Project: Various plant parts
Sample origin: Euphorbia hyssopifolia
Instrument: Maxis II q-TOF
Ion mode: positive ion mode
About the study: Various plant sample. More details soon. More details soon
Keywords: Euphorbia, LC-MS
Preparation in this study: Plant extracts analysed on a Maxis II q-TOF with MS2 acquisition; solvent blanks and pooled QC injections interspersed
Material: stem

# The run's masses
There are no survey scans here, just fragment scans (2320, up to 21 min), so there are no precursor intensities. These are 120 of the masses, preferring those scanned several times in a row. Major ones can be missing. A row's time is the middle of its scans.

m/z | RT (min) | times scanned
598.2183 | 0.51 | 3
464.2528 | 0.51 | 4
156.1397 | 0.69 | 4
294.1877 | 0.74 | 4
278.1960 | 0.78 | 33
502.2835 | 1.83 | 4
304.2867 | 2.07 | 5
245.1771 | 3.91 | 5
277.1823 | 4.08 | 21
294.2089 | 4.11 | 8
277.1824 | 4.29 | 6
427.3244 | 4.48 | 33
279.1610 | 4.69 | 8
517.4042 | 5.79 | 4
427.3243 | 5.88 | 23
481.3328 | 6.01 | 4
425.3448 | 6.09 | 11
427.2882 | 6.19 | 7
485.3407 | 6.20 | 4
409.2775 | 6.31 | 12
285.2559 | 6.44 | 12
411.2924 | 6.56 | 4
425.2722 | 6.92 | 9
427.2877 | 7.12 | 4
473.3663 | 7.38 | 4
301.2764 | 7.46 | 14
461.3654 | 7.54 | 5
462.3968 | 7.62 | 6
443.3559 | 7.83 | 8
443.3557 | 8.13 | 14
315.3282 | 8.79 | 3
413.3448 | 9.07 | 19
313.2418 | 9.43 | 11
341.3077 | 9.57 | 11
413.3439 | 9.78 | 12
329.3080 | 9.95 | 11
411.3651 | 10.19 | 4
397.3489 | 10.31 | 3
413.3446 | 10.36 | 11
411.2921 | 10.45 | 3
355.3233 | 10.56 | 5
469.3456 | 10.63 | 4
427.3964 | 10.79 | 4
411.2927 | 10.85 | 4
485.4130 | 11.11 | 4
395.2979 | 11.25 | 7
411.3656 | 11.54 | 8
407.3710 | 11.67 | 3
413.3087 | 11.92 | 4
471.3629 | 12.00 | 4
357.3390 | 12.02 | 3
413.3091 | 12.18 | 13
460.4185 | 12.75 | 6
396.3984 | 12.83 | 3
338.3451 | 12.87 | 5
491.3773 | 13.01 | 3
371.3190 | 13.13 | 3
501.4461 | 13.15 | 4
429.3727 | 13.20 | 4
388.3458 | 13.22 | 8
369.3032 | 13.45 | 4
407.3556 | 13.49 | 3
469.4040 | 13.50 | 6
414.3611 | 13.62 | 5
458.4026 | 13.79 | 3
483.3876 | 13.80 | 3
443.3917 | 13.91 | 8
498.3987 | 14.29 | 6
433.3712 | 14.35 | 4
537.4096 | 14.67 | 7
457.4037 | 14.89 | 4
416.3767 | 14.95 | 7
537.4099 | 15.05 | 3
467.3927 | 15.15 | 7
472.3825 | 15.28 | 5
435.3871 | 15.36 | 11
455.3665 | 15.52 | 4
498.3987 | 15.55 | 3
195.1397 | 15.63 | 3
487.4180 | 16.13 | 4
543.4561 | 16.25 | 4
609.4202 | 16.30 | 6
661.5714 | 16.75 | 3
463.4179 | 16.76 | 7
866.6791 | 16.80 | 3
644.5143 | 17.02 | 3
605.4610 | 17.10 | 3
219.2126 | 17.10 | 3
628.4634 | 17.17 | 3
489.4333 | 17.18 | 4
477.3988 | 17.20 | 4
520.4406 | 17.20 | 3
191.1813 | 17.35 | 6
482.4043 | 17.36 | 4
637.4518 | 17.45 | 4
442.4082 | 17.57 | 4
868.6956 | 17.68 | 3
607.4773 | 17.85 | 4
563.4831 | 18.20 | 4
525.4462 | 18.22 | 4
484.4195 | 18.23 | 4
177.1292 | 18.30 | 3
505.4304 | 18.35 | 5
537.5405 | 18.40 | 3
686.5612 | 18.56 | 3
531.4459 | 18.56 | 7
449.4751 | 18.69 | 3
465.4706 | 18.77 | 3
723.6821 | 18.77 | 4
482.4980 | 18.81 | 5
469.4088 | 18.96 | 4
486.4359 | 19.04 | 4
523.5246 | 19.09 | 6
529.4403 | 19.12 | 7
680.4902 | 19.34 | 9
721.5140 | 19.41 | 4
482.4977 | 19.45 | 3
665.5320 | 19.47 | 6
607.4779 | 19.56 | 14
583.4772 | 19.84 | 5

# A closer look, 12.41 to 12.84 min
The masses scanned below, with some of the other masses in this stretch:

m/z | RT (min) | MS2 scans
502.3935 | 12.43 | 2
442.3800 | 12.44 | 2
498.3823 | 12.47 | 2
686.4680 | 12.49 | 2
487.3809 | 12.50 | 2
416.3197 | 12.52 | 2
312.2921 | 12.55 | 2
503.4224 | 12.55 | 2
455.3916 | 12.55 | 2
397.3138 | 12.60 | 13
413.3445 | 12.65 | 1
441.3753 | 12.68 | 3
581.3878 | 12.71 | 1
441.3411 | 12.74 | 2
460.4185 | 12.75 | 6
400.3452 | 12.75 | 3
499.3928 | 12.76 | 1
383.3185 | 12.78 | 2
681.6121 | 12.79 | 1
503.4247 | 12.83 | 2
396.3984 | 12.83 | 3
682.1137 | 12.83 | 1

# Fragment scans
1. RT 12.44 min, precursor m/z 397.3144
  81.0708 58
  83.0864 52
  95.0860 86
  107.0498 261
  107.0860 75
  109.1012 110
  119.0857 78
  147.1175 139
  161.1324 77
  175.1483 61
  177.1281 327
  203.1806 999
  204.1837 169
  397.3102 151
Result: Low-mass fragments fit 161.1324 C12H17+, 119.0857 C9H11+, 109.1012 C8H13+, 107.0860 C8H11+, 107.0498 C7H7O+, 95.0860 C7H11+.

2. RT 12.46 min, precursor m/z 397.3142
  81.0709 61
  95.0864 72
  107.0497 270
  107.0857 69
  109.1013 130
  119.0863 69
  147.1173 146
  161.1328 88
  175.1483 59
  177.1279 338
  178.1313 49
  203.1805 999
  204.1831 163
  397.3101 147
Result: Low-mass fragments fit 161.1328 C12H17+, 119.0863 C9H11+, 109.1013 C8H13+, 107.0857 C8H11+, 107.0497 C7H7O+.

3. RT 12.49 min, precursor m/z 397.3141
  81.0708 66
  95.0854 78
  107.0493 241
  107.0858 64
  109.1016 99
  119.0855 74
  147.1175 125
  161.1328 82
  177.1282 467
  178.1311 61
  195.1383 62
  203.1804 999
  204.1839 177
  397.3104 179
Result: Low-mass fragments fit 161.1328 C12H17+, 119.0855 C9H11+, 109.1016 C8H13+, 107.0858 C8H11+, 107.0493 C7H7O+, 95.0854 C7H11+.

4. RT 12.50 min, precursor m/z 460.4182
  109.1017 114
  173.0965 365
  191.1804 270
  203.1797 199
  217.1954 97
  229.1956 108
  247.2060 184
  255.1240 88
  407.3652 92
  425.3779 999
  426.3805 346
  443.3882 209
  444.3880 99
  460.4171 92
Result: C30H54NO2+; most likely C30H50O2 as [M+NH4]+. No structure assigned. Confidence 0.95.
Peak formulas, by exact mass:
  109.1017 C8H13+
  173.0965 C12H13O+
  217.1954 C16H25+
  229.1956 C17H25+
  247.2060 C17H27O+
  407.3652 C30H47+ (loss of 2 H2O + NH3)
  425.3779 C30H49O+ (loss of H2O + NH3)
  443.3882 C30H51O2+ (loss of NH3)
  460.4171 C30H54NO2+ precursor

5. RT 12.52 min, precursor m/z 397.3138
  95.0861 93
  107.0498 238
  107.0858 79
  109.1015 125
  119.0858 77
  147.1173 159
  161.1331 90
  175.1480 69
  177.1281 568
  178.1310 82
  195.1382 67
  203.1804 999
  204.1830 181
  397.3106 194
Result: Tentative composition C27H41O2+. May be an in-source fragment.

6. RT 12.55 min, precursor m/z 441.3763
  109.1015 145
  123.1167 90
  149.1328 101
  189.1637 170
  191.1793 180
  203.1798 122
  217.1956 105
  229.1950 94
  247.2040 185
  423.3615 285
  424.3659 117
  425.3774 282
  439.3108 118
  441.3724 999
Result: Composition C30H49O2+; not identified further. Confidence 1.00.
Peak formulas, by exact mass:
  109.1015 C8H13+
  189.1637 C14H21+
  191.1793 C14H23+
  217.1956 C16H25+
  229.1950 C17H25+
  423.3615 C30H47O+ (loss of H2O)
  441.3724 C30H49O2+ precursor

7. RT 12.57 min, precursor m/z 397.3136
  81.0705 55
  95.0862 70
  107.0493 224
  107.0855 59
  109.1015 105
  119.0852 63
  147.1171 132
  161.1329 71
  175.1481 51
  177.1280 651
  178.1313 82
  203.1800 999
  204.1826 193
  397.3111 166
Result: Tentative composition C27H41O2+. May be an in-source fragment. Confidence 0.64.
Peak formulas, by exact mass:
  81.0705 C6H9+
  95.0862 C7H11+
  107.0493 C7H7O+
  107.0855 C8H11+
  109.1015 C8H13+
  119.0852 C9H11+
  161.1329 C12H17+
  175.1481 C13H19+
  177.1280 C12H17O+
  397.3111 C27H41O2+ precursor

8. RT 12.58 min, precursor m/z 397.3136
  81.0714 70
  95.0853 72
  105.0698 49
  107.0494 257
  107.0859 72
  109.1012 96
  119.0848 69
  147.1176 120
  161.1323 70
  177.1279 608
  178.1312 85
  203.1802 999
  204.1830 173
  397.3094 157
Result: Tentative composition C27H41O2+. May be an in-source fragment. Confidence 0.76.
Peak formulas, by exact mass:
  95.0853 C7H11+
  105.0698 C8H9+
  107.0494 C7H7O+
  107.0859 C8H11+
  109.1012 C8H13+
  119.0848 C9H11+
  161.1323 C12H17+
  177.1279 C12H17O+
  397.3094 C27H41O2+ precursor

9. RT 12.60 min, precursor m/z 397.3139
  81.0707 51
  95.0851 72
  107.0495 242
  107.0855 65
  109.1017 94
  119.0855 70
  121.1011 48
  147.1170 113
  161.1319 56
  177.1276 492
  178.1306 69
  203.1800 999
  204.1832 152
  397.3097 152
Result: Candidate ion formulas, none certain: C27H41O2+, score 0.79. Assuming C27H41O2+: assigned ions: 177.1276 C12H17O+, 161.1319 C12H17+, 119.0855 C9H11+, 109.1017 C8H13+, 107.0855 C8H11+, 107.0495 C7H7O+, 95.0851 C7H11+, 81.0707 C6H9+.

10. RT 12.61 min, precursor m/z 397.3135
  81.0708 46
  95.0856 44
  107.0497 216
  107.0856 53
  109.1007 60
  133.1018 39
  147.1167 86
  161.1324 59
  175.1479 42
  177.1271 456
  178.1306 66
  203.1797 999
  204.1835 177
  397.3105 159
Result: Tentative composition C27H41O2+. May be an in-source fragment. Confidence 0.51.
Peak formulas, by exact mass:
  81.0708 C6H9+
  95.0856 C7H11+
  107.0497 C7H7O+
  107.0856 C8H11+
  109.1007 C8H13+
  161.1324 C12H17+
  175.1479 C13H19+
  177.1271 C12H17O+
  397.3105 C27H41O2+ precursor

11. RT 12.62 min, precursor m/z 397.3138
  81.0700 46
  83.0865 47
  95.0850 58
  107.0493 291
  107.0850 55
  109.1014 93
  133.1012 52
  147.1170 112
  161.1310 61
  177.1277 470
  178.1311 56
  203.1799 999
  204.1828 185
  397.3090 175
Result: Candidate ion formulas, none certain: C27H41O2+, score 0.87. Assuming C27H41O2+: assigned ions: 177.1277 C12H17O+, 133.1012 C10H13+, 109.1014 C8H13+, 107.0850 C8H11+, 107.0493 C7H7O+, 95.0850 C7H11+, 81.0700 C6H9+.

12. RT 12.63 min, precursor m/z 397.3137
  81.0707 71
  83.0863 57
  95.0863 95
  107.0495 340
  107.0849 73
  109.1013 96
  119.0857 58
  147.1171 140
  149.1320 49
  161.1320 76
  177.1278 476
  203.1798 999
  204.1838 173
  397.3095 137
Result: [M+H]+ of C27H40O2; probably delta-Tocotrienol, CC(C)=CCCC(C)=CCCC(C)=CCCC1(C)CCc2cc(O)cc(C)c2O1 or a near isomer. A better scan would help confirm this. Confidence 0.73.
Structure candidates for C27H40O2 [M+H]+, most likely first:
  delta-Tocotrienol, CC(C)=CCCC(C)=CCCC(C)=CCCC1(C)CCc2cc(O)cc(C)c2O1: 18%
  none of these: 82%
Peak formulas, by exact mass:
  81.0707 C6H9+
  83.0863 C6H11+
  95.0863 C7H11+
  107.0495 C7H7O+
  107.0849 C8H11+
  109.1013 C8H13+
  119.0857 C9H11+
  161.1320 C12H17+
  177.1278 C12H17O+
  397.3095 C27H41O2+ precursor

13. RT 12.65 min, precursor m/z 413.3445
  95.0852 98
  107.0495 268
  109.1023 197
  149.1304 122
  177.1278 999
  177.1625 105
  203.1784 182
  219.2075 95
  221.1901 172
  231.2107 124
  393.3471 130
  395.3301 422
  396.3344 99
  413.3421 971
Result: Composition C28H45O2+; not identified further. Confidence 1.00.
Structure candidates for C28H44O2 [M+H]+, most likely first:
  1alpha-hydroxyvitamin D2, C=C1C(=CC=C2CCCC3(C)C2CCC3C(C)C=CC(C)C(C)C)CC(O)CC1O: 46%
  zymosterol intermediate 1b, CC(C)=CCCC(C)C1CCC2C3=C(CCC21C)C1(C)CCC(O)C(C=O)C1CC3: 20%
  Parguesterol A, C=C(CCC(C)C1CCC2C3C(C=O)=C4CC(O)CCC4(C)C3CCC12C)C(C)C: 5%
  none of these: 29%
Peak formulas, by exact mass:
  95.0852 C7H11+
  107.0495 C7H7O+
  177.1278 C12H17O+
  221.1901 C15H25O+ (loss of C13H20O)
  231.2107 C17H27+ (loss of C11H18O2)
  395.3301 C28H43O+ (loss of H2O)
  413.3421 C28H45O2+ precursor

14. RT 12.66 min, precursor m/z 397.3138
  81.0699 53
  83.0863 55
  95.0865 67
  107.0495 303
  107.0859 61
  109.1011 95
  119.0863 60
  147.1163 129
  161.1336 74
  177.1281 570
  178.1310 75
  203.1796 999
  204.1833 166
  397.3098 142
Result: [M+H]+ of C27H40O2; probably delta-Tocotrienol, CC(C)=CCCC(C)=CCCC(C)=CCCC1(C)CCc2cc(O)cc(C)c2O1 or a near isomer. A better scan would help confirm this. Confidence 0.74.
Structure candidates for C27H40O2 [M+H]+, most likely first:
  delta-Tocotrienol, CC(C)=CCCC(C)=CCCC(C)=CCCC1(C)CCc2cc(O)cc(C)c2O1: 18%
  none of these: 82%
Peak formulas, by exact mass:
  81.0699 C6H9+
  83.0863 C6H11+
  95.0865 C7H11+
  107.0495 C7H7O+
  107.0859 C8H11+
  109.1011 C8H13+
  119.0863 C9H11+
  177.1281 C12H17O+
  397.3098 C27H41O2+ precursor

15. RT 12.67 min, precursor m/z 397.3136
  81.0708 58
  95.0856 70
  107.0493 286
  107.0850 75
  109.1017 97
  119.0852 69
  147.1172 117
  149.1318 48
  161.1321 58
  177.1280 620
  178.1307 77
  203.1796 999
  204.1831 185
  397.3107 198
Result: [M+H]+ of C27H40O2; probably delta-Tocotrienol, CC(C)=CCCC(C)=CCCC(C)=CCCC1(C)CCc2cc(O)cc(C)c2O1 or a near isomer. A better scan would help confirm this. Confidence 0.71.
Structure candidates for C27H40O2 [M+H]+, most likely first:
  delta-Tocotrienol, CC(C)=CCCC(C)=CCCC(C)=CCCC1(C)CCc2cc(O)cc(C)c2O1: 18%
  none of these: 82%
Peak formulas, by exact mass:
  81.0708 C6H9+
  95.0856 C7H11+
  107.0493 C7H7O+
  107.0850 C8H11+
  109.1017 C8H13+
  119.0852 C9H11+
  161.1321 C12H17+
  177.1280 C12H17O+
  397.3107 C27H41O2+ precursor

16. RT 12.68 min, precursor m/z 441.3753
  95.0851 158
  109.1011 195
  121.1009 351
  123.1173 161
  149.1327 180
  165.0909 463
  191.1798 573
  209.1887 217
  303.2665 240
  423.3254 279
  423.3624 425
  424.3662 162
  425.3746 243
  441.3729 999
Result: Composition C30H49O2+; not identified further. Confidence 1.00.
Peak formulas, by exact mass:
  95.0851 C7H11+
  109.1011 C8H13+
  165.0909 C10H13O2+
  191.1798 C14H23+
  423.3624 C30H47O+ (loss of H2O)
  441.3729 C30H49O2+ precursor

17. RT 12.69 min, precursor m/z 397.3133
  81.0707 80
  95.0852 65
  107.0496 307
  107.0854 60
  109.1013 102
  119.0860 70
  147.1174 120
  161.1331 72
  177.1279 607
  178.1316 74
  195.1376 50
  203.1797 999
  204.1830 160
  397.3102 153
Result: [M+H]+ of C27H40O2; probably delta-Tocotrienol, CC(C)=CCCC(C)=CCCC(C)=CCCC1(C)CCc2cc(O)cc(C)c2O1 or a near isomer. A better scan would help confirm this. Confidence 0.75.
Structure candidates for C27H40O2 [M+H]+, most likely first:
  delta-Tocotrienol, CC(C)=CCCC(C)=CCCC(C)=CCCC1(C)CCc2cc(O)cc(C)c2O1: 18%
  none of these: 82%
Peak formulas, by exact mass:
  81.0707 C6H9+
  95.0852 C7H11+
  107.0496 C7H7O+
  107.0854 C8H11+
  109.1013 C8H13+
  119.0860 C9H11+
  161.1331 C12H17+
  177.1279 C12H17O+
  195.1376 C12H19O2+
  397.3102 C27H41O2+ precursor

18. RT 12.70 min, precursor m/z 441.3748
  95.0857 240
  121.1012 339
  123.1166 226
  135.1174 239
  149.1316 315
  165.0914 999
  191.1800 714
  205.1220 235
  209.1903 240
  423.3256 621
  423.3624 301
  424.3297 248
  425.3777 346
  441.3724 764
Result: Tentative composition C30H49O2+. Confidence 0.86. Likely class: Prenol lipids.
Peak formulas, by exact mass:
  95.0857 C7H11+
  165.0914 C10H13O2+
  191.1800 C14H23+
  205.1220 C13H17O2+
  209.1903 C14H25O+
  423.3624 C30H47O+ (loss of H2O)
  441.3724 C30H49O2+ precursor

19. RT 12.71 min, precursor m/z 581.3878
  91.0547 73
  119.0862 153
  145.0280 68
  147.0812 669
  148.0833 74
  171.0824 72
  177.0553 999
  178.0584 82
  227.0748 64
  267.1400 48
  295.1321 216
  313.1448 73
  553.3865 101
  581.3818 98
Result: Mass differences fit CO to 553.3865. Low-mass fragments fit 119.0862 C9H11+, 91.0547 C7H7+.

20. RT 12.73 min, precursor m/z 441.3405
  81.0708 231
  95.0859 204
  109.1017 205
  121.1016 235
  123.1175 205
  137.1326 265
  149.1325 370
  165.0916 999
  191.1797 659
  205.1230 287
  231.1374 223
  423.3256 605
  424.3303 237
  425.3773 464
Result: C29H45O3+; most likely C29H44O3 as [M+H]+. No structure assigned. Confidence 0.77.
Structure candidates for C29H44O3 [M+H]+, most likely first:
  Vatiquinone, CC(C)=CCCC(C)=CCCC(C)=CCCC(C)(O)CCC1=C(C)C(=O)C(C)=C(C)C1=O: 25%
  13'-hydroxy-alpha-tocotrienol, CC(=CCCC(C)=CCCC(C)=CCCC1(C)CCc2c(C)c(O)c(C)c(C)c2O1)CO: 6%
  none of these: 69%
Peak formulas, by exact mass:
  81.0708 C6H9+
  95.0859 C7H11+
  109.1017 C8H13+
  137.1326 C10H17+
  165.0916 C10H13O2+
  191.1797 C14H23+
  205.1230 C13H17O2+
  231.1374 C15H19O2+
  423.3256 C29H43O2+ (loss of H2O)

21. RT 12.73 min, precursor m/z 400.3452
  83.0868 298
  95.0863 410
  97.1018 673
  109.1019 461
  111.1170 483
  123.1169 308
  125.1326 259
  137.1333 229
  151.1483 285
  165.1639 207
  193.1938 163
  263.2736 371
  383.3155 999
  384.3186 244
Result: Composition C23H46NO4+; not identified further. Confidence 1.00.
Peak formulas, by exact mass:
  95.0863 C7H11+
  97.1018 C7H13+
  109.1019 C8H13+
  111.1170 C8H15+
  125.1326 C9H17+
  137.1333 C10H17+
  151.1483 C11H19+
  165.1639 C12H21+
  263.2736 C19H35+ (loss of C4H11NO4)
  383.3155 C23H43O4+ (loss of NH3)

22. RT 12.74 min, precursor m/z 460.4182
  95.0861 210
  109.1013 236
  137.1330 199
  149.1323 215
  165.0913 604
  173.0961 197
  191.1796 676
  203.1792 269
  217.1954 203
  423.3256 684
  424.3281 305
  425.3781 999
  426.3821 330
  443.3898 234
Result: C30H54NO2+; most likely C30H50O2 as [M+NH4]+. No structure assigned. Confidence 0.93.
Peak formulas, by exact mass:
  95.0861 C7H11+
  109.1013 C8H13+
  137.1330 C10H17+
  165.0913 C10H13O2+
  173.0961 C12H13O+
  191.1796 C14H23+
  217.1954 C16H25+
  425.3781 C30H49O+ (loss of H2O + NH3)
  443.3898 C30H51O2+ (loss of NH3)

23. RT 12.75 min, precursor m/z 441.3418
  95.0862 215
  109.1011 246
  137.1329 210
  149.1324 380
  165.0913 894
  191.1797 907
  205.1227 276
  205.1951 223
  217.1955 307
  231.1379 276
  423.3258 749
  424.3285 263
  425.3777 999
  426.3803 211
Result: C29H45O3+; most likely C29H44O3 as [M+H]+. No structure assigned. Confidence 0.76. Likely class: Prenol lipids.
Structure candidates for C29H44O3 [M+H]+, most likely first:
  Vatiquinone, CC(C)=CCCC(C)=CCCC(C)=CCCC(C)(O)CCC1=C(C)C(=O)C(C)=C(C)C1=O: 24%
  13'-hydroxy-alpha-tocotrienol, CC(=CCCC(C)=CCCC(C)=CCCC1(C)CCc2c(C)c(O)c(C)c(C)c2O1)CO: 6%
  none of these: 70%
Peak formulas, by exact mass:
  95.0862 C7H11+
  109.1011 C8H13+
  137.1329 C10H17+
  165.0913 C10H13O2+
  191.1797 C14H23+
  205.1227 C13H17O2+
  205.1951 C15H25+
  217.1955 C16H25+
  231.1379 C15H19O2+
  423.3258 C29H43O2+ (loss of H2O)

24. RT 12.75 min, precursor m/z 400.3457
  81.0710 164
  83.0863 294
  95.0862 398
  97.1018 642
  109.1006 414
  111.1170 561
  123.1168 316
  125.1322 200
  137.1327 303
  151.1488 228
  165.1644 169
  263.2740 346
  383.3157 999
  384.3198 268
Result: Composition C23H46NO4+; not identified further. Confidence 1.00.
Peak formulas, by exact mass:
  83.0863 C6H11+
  95.0862 C7H11+
  97.1018 C7H13+
  109.1006 C8H13+
  111.1170 C8H15+
  125.1322 C9H17+
  137.1327 C10H17+
  151.1488 C11H19+
  165.1644 C12H21+
  263.2740 C19H35+ (loss of C4H11NO4)
  383.3157 C23H43O4+ (loss of NH3)

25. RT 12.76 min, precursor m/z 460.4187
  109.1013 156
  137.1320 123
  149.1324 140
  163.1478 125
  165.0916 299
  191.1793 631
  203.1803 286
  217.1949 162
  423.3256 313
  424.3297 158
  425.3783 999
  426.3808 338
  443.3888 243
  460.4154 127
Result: C30H54NO2+; most likely C30H50O2 as [M+NH4]+. No structure assigned. Confidence 0.96.
Peak formulas, by exact mass:
  109.1013 C8H13+
  137.1320 C10H17+
  165.0916 C10H13O2+
  191.1793 C14H23+
  217.1949 C16H25+
  425.3783 C30H49O+ (loss of H2O + NH3)
  443.3888 C30H51O2+ (loss of NH3)
  460.4154 C30H54NO2+ precursor

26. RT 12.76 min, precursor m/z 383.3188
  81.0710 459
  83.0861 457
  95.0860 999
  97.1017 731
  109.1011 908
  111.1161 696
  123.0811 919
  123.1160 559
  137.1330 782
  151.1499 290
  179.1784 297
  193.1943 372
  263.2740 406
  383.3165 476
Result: Tentative composition C23H43O4+. Confidence 0.80.
Peak formulas, by exact mass:
  83.0861 C6H11+
  95.0860 C7H11+
  97.1017 C7H13+
  109.1011 C8H13+
  111.1161 C8H15+
  123.0811 C8H11O+
  137.1330 C10H17+
  193.1943 C14H25+ (loss of C9H18O4)
  263.2740 C19H35+ (loss of C4H8O4)
  383.3165 C23H43O4+ precursor

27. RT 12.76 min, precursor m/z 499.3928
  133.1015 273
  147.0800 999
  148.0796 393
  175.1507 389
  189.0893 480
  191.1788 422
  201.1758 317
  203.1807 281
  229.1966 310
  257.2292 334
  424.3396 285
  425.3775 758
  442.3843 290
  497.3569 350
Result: Low-mass fragments fit 133.1015 C10H13+.

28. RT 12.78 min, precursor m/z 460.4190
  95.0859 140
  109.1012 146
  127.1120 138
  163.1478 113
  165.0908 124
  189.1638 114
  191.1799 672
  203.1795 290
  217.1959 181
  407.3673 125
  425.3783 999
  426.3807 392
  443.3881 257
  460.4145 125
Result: C30H54NO2+; most likely C30H50O2 as [M+NH4]+. No structure assigned. Confidence 0.97.
Peak formulas, by exact mass:
  95.0859 C7H11+
  109.1012 C8H13+
  127.1120 C8H15O+
  165.0908 C10H13O2+
  189.1638 C14H21+
  191.1799 C14H23+
  217.1959 C16H25+
  407.3673 C30H47+ (loss of 2 H2O + NH3)
  425.3783 C30H49O+ (loss of H2O + NH3)
  443.3881 C30H51O2+ (loss of NH3)
  460.4145 C30H54NO2+ precursor

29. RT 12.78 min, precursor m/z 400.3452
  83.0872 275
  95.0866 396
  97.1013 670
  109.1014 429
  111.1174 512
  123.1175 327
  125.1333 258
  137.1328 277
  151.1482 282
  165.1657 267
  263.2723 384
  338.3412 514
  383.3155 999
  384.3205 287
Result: Composition C23H46NO4+; not identified further. Confidence 1.00.
Peak formulas, by exact mass:
  97.1013 C7H13+
  109.1014 C8H13+
  111.1174 C8H15+
  125.1333 C9H17+
  137.1328 C10H17+
  151.1482 C11H19+
  263.2723 C19H35+ (loss of C4H11NO4)
  338.3412 C22H44NO+ (loss of CH2O3)
  383.3155 C23H43O4+ (loss of NH3)

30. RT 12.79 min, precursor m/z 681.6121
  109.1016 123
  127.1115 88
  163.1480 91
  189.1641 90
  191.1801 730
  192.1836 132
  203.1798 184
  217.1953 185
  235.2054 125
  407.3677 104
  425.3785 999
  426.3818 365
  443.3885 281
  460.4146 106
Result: Low-mass fragments fit 109.1016 C8H13+.

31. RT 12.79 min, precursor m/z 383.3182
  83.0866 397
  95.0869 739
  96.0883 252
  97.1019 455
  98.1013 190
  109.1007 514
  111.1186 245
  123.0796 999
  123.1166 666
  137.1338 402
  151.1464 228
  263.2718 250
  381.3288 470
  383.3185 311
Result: Low-mass fragments fit 109.1007 C8H13+, 97.1019 C7H13+.

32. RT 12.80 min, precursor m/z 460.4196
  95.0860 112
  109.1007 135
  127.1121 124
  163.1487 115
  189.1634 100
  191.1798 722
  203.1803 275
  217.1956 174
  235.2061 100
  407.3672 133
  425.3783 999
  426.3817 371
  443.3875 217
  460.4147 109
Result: C30H54NO2+; most likely C30H50O2 as [M+NH4]+. No structure assigned. Confidence 0.98.
Peak formulas, by exact mass:
  95.0860 C7H11+
  109.1007 C8H13+
  127.1121 C8H15O+
  189.1634 C14H21+
  191.1798 C14H23+
  217.1956 C16H25+
  235.2061 C16H27O+
  407.3672 C30H47+ (loss of 2 H2O + NH3)
  425.3783 C30H49O+ (loss of H2O + NH3)
  443.3875 C30H51O2+ (loss of NH3)
  460.4147 C30H54NO2+ precursor

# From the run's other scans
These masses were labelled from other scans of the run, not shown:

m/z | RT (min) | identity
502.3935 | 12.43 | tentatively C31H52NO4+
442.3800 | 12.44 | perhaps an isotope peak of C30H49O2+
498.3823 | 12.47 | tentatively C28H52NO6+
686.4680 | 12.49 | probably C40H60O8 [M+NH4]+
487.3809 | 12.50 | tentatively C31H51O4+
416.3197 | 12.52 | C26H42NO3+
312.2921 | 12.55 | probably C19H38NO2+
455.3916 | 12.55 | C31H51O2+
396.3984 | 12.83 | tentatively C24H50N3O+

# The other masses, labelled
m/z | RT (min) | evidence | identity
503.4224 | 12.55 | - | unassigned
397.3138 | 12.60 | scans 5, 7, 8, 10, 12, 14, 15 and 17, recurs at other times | likely delta-Tocotrienol or an isomer, C27H40O2 [M+H]+ (perhaps background, or a peak's tail)
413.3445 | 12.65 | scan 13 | C28H45O2+
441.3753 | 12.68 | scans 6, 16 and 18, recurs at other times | C30H49O2+ (perhaps background, or a peak's tail)
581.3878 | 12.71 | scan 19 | unassigned
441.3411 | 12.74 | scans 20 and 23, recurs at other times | probably C29H44O3 [M+H]+ (perhaps background, or a peak's tail)
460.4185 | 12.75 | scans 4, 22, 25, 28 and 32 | probably C30H50O2 [M+NH4]+
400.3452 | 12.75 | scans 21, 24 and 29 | C23H46NO4+
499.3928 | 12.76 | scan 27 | unassigned
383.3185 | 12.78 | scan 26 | tentatively C23H43O4+
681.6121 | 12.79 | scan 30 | unassigned
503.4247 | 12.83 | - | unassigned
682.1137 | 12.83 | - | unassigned